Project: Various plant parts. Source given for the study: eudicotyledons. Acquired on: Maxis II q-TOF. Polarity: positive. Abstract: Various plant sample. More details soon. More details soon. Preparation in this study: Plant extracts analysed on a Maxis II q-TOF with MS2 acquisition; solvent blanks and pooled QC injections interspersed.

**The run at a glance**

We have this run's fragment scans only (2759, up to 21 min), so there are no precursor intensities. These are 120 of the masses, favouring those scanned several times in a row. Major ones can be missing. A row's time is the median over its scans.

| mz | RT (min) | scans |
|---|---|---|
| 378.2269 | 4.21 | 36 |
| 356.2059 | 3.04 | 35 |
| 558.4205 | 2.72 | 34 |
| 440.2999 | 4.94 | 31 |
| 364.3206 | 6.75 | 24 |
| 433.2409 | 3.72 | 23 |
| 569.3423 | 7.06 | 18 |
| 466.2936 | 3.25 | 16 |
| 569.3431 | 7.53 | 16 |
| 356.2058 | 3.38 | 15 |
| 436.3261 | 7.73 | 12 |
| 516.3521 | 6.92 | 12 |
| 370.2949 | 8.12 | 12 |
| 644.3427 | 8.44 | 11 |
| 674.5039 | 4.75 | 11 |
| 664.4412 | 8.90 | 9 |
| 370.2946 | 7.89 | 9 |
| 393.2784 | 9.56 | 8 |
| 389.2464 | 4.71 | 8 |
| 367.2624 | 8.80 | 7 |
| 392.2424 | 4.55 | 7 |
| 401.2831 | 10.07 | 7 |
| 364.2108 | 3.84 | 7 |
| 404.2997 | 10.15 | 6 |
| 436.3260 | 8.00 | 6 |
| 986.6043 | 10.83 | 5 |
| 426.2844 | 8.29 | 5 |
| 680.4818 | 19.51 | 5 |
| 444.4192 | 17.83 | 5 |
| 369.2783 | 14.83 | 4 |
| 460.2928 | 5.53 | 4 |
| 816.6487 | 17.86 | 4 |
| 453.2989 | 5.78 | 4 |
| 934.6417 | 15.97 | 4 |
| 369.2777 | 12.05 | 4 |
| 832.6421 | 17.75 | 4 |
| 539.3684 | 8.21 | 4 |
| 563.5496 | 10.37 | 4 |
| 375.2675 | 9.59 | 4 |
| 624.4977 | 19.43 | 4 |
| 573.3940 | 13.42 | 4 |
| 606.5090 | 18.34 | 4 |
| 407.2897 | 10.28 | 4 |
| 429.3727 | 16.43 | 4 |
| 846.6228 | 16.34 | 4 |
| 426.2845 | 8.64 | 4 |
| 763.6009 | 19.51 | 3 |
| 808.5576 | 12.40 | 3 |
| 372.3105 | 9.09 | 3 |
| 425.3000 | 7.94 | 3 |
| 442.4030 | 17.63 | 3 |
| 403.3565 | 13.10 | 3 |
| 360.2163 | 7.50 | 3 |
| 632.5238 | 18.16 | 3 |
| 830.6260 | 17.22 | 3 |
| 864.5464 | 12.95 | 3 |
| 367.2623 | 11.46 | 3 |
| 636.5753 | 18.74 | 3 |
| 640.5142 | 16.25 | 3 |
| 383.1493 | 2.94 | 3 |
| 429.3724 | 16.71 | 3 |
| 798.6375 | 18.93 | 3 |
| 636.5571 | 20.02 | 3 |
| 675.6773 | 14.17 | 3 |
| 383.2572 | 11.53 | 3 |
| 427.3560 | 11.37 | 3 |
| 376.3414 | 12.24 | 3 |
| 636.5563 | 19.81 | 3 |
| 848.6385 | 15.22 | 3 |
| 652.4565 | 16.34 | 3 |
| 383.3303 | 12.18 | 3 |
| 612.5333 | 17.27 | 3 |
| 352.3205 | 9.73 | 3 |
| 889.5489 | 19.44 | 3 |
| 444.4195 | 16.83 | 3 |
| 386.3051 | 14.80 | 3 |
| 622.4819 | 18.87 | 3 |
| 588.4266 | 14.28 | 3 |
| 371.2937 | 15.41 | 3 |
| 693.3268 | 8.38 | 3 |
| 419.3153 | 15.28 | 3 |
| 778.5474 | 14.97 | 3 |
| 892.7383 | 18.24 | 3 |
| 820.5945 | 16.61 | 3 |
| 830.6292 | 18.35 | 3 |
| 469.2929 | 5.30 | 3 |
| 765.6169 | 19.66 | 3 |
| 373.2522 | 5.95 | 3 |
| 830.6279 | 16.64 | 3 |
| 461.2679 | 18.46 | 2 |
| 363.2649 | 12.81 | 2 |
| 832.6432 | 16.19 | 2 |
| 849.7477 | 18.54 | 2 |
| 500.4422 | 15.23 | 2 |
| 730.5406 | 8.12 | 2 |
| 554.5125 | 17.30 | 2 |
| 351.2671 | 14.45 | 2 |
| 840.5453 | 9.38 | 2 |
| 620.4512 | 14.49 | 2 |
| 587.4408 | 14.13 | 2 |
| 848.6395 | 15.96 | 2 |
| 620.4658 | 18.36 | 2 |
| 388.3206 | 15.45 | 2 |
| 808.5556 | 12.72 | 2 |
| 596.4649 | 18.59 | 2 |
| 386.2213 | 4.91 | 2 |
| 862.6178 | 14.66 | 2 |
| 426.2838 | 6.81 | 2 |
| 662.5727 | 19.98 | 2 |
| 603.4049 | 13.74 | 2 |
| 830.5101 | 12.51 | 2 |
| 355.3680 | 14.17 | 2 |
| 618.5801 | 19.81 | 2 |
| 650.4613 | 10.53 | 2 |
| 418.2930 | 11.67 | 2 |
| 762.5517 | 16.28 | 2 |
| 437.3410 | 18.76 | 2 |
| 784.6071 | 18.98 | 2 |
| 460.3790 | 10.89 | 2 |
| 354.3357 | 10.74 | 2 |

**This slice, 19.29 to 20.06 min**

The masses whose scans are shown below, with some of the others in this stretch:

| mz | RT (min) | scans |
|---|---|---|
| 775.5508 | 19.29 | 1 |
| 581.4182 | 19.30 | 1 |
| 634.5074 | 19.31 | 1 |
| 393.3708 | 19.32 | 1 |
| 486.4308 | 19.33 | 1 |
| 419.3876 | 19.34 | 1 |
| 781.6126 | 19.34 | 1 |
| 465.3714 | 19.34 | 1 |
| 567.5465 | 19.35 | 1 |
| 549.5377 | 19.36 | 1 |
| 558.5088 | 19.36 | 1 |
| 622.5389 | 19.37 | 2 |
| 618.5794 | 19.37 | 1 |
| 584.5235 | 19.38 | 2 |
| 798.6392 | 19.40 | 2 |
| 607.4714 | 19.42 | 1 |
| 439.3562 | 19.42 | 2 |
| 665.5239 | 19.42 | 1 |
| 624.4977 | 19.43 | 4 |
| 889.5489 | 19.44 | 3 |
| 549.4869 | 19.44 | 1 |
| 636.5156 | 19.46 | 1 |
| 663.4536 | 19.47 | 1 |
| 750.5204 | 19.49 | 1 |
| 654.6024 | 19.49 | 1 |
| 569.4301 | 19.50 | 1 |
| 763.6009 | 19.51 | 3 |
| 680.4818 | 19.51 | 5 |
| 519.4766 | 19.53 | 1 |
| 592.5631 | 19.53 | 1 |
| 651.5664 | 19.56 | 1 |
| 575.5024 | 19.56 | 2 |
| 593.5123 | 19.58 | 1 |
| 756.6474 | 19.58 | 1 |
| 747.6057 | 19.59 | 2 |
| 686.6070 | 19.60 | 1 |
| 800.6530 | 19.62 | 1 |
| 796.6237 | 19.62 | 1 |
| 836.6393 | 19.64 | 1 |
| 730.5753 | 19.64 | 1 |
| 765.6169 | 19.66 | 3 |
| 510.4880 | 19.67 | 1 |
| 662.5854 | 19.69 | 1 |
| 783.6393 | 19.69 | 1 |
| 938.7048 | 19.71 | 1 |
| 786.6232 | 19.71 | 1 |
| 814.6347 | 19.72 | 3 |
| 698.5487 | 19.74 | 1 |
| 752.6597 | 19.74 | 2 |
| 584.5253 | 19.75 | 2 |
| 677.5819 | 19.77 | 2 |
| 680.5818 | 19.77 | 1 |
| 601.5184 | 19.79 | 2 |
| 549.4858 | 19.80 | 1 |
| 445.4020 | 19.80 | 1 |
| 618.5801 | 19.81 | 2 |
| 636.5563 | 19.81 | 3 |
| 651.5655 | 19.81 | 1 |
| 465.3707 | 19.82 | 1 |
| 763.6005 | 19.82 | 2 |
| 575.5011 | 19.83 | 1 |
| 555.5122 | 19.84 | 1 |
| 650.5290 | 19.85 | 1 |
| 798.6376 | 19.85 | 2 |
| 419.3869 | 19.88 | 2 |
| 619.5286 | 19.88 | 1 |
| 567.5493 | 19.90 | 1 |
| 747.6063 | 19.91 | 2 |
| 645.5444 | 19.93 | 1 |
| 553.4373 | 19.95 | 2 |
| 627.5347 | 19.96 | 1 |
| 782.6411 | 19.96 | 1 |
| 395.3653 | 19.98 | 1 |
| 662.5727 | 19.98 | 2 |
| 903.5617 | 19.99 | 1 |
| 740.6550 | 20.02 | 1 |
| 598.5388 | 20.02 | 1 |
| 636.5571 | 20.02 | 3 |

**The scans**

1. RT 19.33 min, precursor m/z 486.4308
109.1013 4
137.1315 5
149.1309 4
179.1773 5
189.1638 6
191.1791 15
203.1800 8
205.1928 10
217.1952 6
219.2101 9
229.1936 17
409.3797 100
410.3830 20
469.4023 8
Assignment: C32H56NO2+; most likely C32H52O2 as [M+NH4]+. No structure assigned. Estimated probability 0.93. Class: Prenol lipids.
Possible structures for C32H52O2 [M+NH4]+ (probability): 0.19 lupeol acetate, C=C(C)C1CCC2(C)CCC3(C)C(CCC4C5(C)CCC(OC(C)=O)C(C)(C)C5CCC43C)C12 | 0.12 taraxasterol acetate, C=C1CCC2(C)CCC3(C)C(CCC4C5(C)CCC(OC(C)=O)C(C)(C)C5CCC43C)C2C1C | 0.09 Germanicol acetate, CC(=O)OC1CCC2(C)C(CCC3(C)C2CCC2C4=CC(C)(C)CCC4(C)CCC23C)C1(C)C | 0.60 something else

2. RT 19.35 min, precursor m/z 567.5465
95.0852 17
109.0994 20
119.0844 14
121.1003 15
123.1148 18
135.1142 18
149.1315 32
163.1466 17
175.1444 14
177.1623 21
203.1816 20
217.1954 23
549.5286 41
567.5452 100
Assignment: Small ions: 119.0844 C9H11+, 95.0852 C7H11+.

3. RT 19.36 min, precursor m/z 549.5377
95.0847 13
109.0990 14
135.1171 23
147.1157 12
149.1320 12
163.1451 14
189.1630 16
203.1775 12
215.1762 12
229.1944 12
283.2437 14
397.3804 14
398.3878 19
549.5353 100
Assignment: Small ions: 95.0847 C7H11+.

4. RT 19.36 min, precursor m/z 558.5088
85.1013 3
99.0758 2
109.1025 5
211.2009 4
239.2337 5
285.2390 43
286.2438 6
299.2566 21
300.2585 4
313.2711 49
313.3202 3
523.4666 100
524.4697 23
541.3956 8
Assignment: Lipid: DG 30:0 (C33H64O5, [M+NH4]+).

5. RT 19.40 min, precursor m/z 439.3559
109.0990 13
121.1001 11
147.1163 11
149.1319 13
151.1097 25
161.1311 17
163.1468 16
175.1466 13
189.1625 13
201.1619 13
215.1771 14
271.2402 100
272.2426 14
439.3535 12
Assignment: The ion is C30H47O2+. Estimated probability 1.00.

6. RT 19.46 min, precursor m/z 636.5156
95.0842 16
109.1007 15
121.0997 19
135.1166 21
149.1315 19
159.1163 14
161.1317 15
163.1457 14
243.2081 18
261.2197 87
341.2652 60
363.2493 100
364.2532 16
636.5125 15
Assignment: The ion is C38H70NO6+. This scan alone may not settle the call. Some main peaks are unassigned, so the spectrum may be mixed.

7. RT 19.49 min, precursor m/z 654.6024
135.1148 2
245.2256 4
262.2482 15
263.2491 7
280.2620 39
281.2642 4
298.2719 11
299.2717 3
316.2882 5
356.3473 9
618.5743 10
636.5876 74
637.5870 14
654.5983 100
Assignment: C40H80NO5+; most likely C40H79NO5 as [M+H]+. No structure assigned. This scan alone may not settle the call. Estimated probability 0.90.

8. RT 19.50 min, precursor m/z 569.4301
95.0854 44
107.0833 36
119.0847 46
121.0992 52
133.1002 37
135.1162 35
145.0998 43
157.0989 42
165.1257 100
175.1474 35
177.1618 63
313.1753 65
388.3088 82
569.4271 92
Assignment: Small ions: 119.0847 C9H11+, 95.0854 C7H11+.

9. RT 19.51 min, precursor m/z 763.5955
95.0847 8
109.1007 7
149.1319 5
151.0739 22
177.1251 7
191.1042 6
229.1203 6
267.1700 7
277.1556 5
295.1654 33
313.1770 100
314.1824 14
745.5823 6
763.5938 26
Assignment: Small ions: 109.1007 C8H13+, 95.0847 C7H11+.

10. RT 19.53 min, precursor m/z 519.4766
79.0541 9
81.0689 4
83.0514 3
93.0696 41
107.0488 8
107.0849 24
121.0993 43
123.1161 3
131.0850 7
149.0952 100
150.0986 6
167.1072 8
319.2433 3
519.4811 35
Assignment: Small ions: 131.0850 C10H11+, 107.0849 C8H11+, 107.0488 C7H7O+, 93.0696 C7H9+, 79.0541 C6H7+.

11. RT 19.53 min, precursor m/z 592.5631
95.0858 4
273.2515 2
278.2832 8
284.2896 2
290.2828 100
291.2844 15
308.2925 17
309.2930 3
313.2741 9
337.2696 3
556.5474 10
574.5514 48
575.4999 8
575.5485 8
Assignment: A weak lead: Cer 38:2;O2, C38H73NO3, [M+H]+. Estimated probability 0.67.

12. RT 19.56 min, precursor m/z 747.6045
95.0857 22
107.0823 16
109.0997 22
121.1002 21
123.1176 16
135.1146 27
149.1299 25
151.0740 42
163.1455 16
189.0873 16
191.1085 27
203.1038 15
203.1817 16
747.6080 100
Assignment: Small ions: 95.0857 C7H11+.

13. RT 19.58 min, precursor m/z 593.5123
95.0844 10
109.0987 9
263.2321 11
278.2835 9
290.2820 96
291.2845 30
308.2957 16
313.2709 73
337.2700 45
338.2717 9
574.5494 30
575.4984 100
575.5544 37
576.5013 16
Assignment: The ion is C37H69O5+. Some main peaks are unassigned, so the spectrum may be mixed.

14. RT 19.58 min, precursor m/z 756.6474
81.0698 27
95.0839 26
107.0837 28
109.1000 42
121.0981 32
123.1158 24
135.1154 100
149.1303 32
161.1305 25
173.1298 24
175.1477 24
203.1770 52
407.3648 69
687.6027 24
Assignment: Ion formula probably C48H86NO5+. Estimated probability 0.84.

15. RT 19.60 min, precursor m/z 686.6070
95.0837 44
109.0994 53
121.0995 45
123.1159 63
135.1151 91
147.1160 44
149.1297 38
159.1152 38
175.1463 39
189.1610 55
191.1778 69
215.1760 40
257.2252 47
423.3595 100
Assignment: No annotation.

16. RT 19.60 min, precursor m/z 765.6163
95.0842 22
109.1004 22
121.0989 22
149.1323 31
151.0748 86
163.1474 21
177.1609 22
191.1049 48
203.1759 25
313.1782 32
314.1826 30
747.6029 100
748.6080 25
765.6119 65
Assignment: Mass differences fit H2O to 747.6029. Small ions: 163.1474 C12H19+, 109.1004 C8H13+.

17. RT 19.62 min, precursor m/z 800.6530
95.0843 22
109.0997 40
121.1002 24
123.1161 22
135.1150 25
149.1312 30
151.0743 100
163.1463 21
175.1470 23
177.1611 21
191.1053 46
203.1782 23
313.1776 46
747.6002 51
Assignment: C53H86NO4+; most likely C53H82O4 as [M+NH4]+. No structure assigned. Estimated probability 0.79.

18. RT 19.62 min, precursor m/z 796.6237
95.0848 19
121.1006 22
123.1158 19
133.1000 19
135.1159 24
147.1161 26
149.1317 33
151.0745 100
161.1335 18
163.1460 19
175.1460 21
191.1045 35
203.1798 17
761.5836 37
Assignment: Mass differences fit H2O + NH3 to 761.5836. Small ions: 95.0848 C7H11+.

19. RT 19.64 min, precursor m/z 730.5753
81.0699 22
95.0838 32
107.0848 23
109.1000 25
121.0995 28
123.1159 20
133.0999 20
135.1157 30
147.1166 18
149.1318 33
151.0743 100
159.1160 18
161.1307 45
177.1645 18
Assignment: Ion formula probably C48H76NO4+. Estimated probability 0.65.

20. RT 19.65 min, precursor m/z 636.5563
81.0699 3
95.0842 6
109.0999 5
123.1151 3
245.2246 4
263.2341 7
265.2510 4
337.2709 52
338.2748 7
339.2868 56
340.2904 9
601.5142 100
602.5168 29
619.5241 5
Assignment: Level 3: DG 18:1_18:2 | C39H70O5 | [M+NH4]+.

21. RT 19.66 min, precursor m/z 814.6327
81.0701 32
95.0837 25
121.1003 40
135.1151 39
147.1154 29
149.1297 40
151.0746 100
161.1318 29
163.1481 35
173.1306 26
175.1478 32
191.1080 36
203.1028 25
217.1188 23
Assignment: Small ions: 163.1481 C12H19+, 81.0701 C6H9+.

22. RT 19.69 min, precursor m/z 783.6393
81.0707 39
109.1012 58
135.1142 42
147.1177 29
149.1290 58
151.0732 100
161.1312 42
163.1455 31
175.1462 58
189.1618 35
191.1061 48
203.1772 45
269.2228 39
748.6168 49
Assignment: Small ions: 109.1012 C8H13+.

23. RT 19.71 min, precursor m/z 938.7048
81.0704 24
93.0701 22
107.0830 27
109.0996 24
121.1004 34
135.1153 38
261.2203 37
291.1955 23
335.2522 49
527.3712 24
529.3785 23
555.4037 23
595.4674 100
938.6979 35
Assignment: Small ions: 93.0701 C7H9+, 81.0704 C6H9+.

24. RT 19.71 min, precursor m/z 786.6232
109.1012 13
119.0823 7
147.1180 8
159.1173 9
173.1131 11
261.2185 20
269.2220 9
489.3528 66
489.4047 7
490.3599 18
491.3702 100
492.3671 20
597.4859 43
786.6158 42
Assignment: Small ions: 109.1012 C8H13+.

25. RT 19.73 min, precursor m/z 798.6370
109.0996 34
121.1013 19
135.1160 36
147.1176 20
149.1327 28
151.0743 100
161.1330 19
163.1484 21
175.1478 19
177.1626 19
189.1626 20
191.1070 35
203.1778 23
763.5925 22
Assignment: Ion formula probably C53H84NO4+. Estimated probability 0.65.

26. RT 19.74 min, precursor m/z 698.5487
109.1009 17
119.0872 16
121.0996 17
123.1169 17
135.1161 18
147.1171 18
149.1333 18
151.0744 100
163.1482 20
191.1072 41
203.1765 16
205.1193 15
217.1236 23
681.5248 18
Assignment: Small ions: 163.1482 C12H19+, 109.1009 C8H13+.

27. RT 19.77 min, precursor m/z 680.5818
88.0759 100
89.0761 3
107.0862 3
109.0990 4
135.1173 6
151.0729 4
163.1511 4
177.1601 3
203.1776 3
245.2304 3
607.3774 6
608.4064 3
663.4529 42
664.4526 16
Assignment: Ion formula probably C41H78NO6+. This scan alone may not settle the call. Estimated probability 0.73.

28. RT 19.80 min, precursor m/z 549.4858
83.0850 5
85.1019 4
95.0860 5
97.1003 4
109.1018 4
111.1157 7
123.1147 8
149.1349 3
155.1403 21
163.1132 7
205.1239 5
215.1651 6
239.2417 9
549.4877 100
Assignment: Small ions: 111.1157 C8H15+, 97.1003 C7H13+, 83.0850 C6H11+.

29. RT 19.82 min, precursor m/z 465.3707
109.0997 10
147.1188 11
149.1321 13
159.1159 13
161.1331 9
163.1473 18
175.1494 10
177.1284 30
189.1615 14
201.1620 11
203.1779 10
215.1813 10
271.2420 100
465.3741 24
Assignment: Small ions: 163.1473 C12H19+, 159.1159 C12H15+.

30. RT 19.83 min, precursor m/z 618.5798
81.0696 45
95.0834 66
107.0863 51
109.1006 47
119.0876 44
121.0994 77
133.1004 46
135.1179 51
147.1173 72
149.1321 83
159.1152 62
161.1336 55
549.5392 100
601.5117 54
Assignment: Small ions: 109.1006 C8H13+, 81.0696 C6H9+.

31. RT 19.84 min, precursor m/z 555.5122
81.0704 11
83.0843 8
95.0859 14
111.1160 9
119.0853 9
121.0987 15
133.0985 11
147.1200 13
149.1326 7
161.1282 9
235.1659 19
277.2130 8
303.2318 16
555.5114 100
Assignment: Small ions: 119.0853 C9H11+, 111.1160 C8H15+, 95.0859 C7H11+.

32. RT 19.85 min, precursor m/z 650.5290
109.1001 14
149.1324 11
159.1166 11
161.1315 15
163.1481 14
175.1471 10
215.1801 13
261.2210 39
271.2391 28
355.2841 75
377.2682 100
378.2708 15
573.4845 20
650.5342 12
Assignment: Small ions: 163.1481 C12H19+, 159.1166 C12H15+, 109.1001 C8H13+.

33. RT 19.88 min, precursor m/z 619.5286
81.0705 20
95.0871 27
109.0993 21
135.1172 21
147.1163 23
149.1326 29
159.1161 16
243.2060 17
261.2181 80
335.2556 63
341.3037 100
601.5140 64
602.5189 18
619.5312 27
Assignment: This mass peaks at the same time as that of scan 20, and the two masses fit one molecule, C39H70O5, as [M+NH4]+ there and [M+H]+ here. So this ion is probably C39H71O5+.

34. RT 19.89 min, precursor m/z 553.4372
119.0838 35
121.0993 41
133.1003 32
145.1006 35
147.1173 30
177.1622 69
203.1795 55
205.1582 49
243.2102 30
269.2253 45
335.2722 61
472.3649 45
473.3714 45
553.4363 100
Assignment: C40H57O+; most likely C40H56O as [M+H]+. No structure assigned. Estimated probability 0.86.
Possible structures for C40H56O [M+H]+ (probability): 0.08 beta-Cryptoxanthin, CC(C=CC=C(C)C=CC1=C(C)CCCC1(C)C)=CC=CC=C(C)C=CC=C(C)C=CC1=C(C)CC(O)CC1(C)C | 0.05 Mutatochrome, CC(C=CC=C(C)C=CC1=C(C)CCCC1(C)C)=CC=CC=C(C)C=CC=C(C)C1C=C2C(C)(C)CCCC2(C)O1 | 0.04 beta-carotene 5,6-epoxide, CC(C=CC=C(C)C=CC1=C(C)CCCC1(C)C)=CC=CC=C(C)C=CC=C(C)C=CC12OC1(C)CCCC2(C)C | 0.83 something else

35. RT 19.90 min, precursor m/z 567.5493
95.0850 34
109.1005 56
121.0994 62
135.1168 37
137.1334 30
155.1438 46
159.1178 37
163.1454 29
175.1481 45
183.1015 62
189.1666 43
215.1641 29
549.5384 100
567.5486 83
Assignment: Ion formula probably C40H71O+.

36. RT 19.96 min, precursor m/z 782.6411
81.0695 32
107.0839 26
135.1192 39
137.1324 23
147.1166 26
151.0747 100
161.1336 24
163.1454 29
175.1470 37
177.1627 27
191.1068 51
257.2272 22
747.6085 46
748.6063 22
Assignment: Small ions: 137.1324 C10H17+, 81.0695 C6H9+.

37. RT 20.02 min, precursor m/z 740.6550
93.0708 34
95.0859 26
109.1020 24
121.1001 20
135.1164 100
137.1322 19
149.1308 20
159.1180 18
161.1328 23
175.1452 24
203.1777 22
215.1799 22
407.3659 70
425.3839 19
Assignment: Ion formula probably C48H86NO4+. Estimated probability 0.60.

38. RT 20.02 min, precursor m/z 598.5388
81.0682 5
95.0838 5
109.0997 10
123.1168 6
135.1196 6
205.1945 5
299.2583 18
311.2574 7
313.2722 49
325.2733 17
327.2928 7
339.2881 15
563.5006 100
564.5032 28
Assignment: Fragments are those of a diacylglycerol. Mass fits DG 33:1, C36H68O5, as [M+NH4]+.

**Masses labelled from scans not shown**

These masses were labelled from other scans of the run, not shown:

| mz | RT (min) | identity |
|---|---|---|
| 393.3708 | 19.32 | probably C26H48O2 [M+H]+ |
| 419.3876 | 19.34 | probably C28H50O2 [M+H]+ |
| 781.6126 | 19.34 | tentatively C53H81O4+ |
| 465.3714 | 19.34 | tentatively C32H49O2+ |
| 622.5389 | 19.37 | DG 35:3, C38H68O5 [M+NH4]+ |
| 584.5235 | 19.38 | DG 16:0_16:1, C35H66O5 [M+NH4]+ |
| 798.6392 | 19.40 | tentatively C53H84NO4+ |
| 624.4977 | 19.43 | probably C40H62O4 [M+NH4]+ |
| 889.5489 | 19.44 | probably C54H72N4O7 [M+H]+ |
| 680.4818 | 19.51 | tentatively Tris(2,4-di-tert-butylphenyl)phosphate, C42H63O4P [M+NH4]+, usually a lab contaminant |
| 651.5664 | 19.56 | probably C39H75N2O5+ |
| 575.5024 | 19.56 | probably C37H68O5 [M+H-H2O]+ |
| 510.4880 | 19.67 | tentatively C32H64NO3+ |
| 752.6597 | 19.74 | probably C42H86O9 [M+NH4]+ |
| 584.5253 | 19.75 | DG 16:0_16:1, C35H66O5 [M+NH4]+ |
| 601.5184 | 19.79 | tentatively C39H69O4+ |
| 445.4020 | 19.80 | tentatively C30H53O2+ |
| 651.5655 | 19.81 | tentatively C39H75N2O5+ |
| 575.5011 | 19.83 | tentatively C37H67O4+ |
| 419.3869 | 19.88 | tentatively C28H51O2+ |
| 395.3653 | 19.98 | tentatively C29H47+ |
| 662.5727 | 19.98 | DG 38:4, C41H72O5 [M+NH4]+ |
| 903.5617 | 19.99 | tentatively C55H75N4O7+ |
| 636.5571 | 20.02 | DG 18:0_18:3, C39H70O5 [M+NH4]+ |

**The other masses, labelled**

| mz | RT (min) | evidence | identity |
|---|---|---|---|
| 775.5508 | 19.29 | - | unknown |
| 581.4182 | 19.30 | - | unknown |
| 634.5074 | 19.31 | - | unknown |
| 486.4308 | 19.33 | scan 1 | probably C32H52O2 [M+NH4]+ |
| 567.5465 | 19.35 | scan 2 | unknown |
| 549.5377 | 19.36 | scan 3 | unknown |
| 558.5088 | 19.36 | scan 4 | DG 30:0, C33H64O5 [M+NH4]+ |
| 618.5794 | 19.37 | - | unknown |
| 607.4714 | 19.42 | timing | probably [M+H]+ of the molecule that gives 624.4977 (C40H62O4) |
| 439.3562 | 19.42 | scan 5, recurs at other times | C30H47O2+ (perhaps background, or a peak's tail) |
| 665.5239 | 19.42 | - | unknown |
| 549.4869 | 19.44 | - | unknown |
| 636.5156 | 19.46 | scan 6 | probably C38H70NO6+ (the spectrum may be mixed) |
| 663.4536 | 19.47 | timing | probably [M+H]+ of the molecule that gives 680.4818 (tentatively Tris(2,4-di-tert-butylphenyl)phosphate), usually a lab contaminant |
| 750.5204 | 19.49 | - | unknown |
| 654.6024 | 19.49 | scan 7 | probably C40H79NO5 [M+H]+ |
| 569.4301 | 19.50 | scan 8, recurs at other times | unknown (perhaps background, or a peak's tail) |
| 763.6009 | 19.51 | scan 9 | unknown |
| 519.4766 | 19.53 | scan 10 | unknown |
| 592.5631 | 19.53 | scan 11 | tentatively Cer 38:2;O2, C38H73NO3 [M+H]+ |
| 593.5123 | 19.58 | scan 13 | probably C37H69O5+ (the spectrum may be mixed) |
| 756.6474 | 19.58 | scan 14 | tentatively C48H86NO5+ |
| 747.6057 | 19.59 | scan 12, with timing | probably [M+H-2H2O]+ of the molecule that gives 800.6530 (C53H82O4) |
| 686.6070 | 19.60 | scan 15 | unknown |
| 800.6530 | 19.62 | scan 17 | probably C53H82O4 [M+NH4]+ |
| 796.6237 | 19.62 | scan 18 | unknown |
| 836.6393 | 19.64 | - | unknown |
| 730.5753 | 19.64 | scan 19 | tentatively C48H76NO4+ |
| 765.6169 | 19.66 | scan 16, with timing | probably [M+H-H2O]+ of the molecule that gives 800.6530 (C53H82O4) |
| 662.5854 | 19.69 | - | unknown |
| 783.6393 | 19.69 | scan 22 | unknown |
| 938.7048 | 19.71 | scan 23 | unknown |
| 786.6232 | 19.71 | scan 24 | unknown |
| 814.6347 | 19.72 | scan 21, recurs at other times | unknown (perhaps background, or a peak's tail) |
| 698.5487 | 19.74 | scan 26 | unknown |
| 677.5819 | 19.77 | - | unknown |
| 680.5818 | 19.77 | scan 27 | tentatively C41H78NO6+ |
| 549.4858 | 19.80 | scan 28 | unknown |
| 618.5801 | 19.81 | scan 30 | unknown |
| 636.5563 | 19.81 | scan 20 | DG 18:1_18:2, C39H70O5 [M+NH4]+ |
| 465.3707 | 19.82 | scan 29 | unknown |
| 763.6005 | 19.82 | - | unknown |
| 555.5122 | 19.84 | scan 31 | unknown |
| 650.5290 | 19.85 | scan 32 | unknown |
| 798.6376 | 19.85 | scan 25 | tentatively C53H84NO4+ |
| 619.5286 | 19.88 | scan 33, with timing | probably [M+H]+ of the molecule that gives 636.5563 (DG 18:1_18:2) |
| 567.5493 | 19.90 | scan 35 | tentatively C40H71O+ |
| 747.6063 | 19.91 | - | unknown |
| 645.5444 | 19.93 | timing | probably [M+H]+ of the molecule that gives 662.5727 (DG 38:4) |
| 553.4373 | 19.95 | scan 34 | probably C40H56O [M+H]+ |
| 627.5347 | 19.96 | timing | probably [M+H-H2O]+ of the molecule that gives 662.5727 (DG 38:4) |
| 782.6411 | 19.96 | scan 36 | unknown |
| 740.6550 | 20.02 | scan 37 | tentatively C48H86NO4+ |
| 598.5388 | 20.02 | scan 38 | DG 33:1, C36H68O5 [M+NH4]+ |

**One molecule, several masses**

- At 19.43 min, 2 masses probably come from one molecule, C40H62O4: 624.4977 [M+NH4]+ and 607.4714 [M+H]+.
- At 19.51 min, 2 masses probably come from one molecule, tentatively Tris(2,4-di-tert-butylphenyl)phosphate (C42H63O4P), usually a lab contaminant: 680.4818 [M+NH4]+ and 663.4536 [M+H]+.
- At 19.62 min, 3 masses probably come from one molecule, C53H82O4: 800.6530 [M+NH4]+, 765.6169 [M+H-H2O]+ and 747.6057 [M+H-2H2O]+.
- At 19.81 min, 2 masses probably come from one molecule, DG 18:1_18:2 (C39H70O5): 636.5563 [M+NH4]+ and 619.5286 [M+H]+.
- At 19.98 min, 3 masses probably come from one molecule, DG 38:4 (C41H72O5): 662.5727 [M+NH4]+, 645.5444 [M+H]+ and 627.5347 [M+H-H2O]+.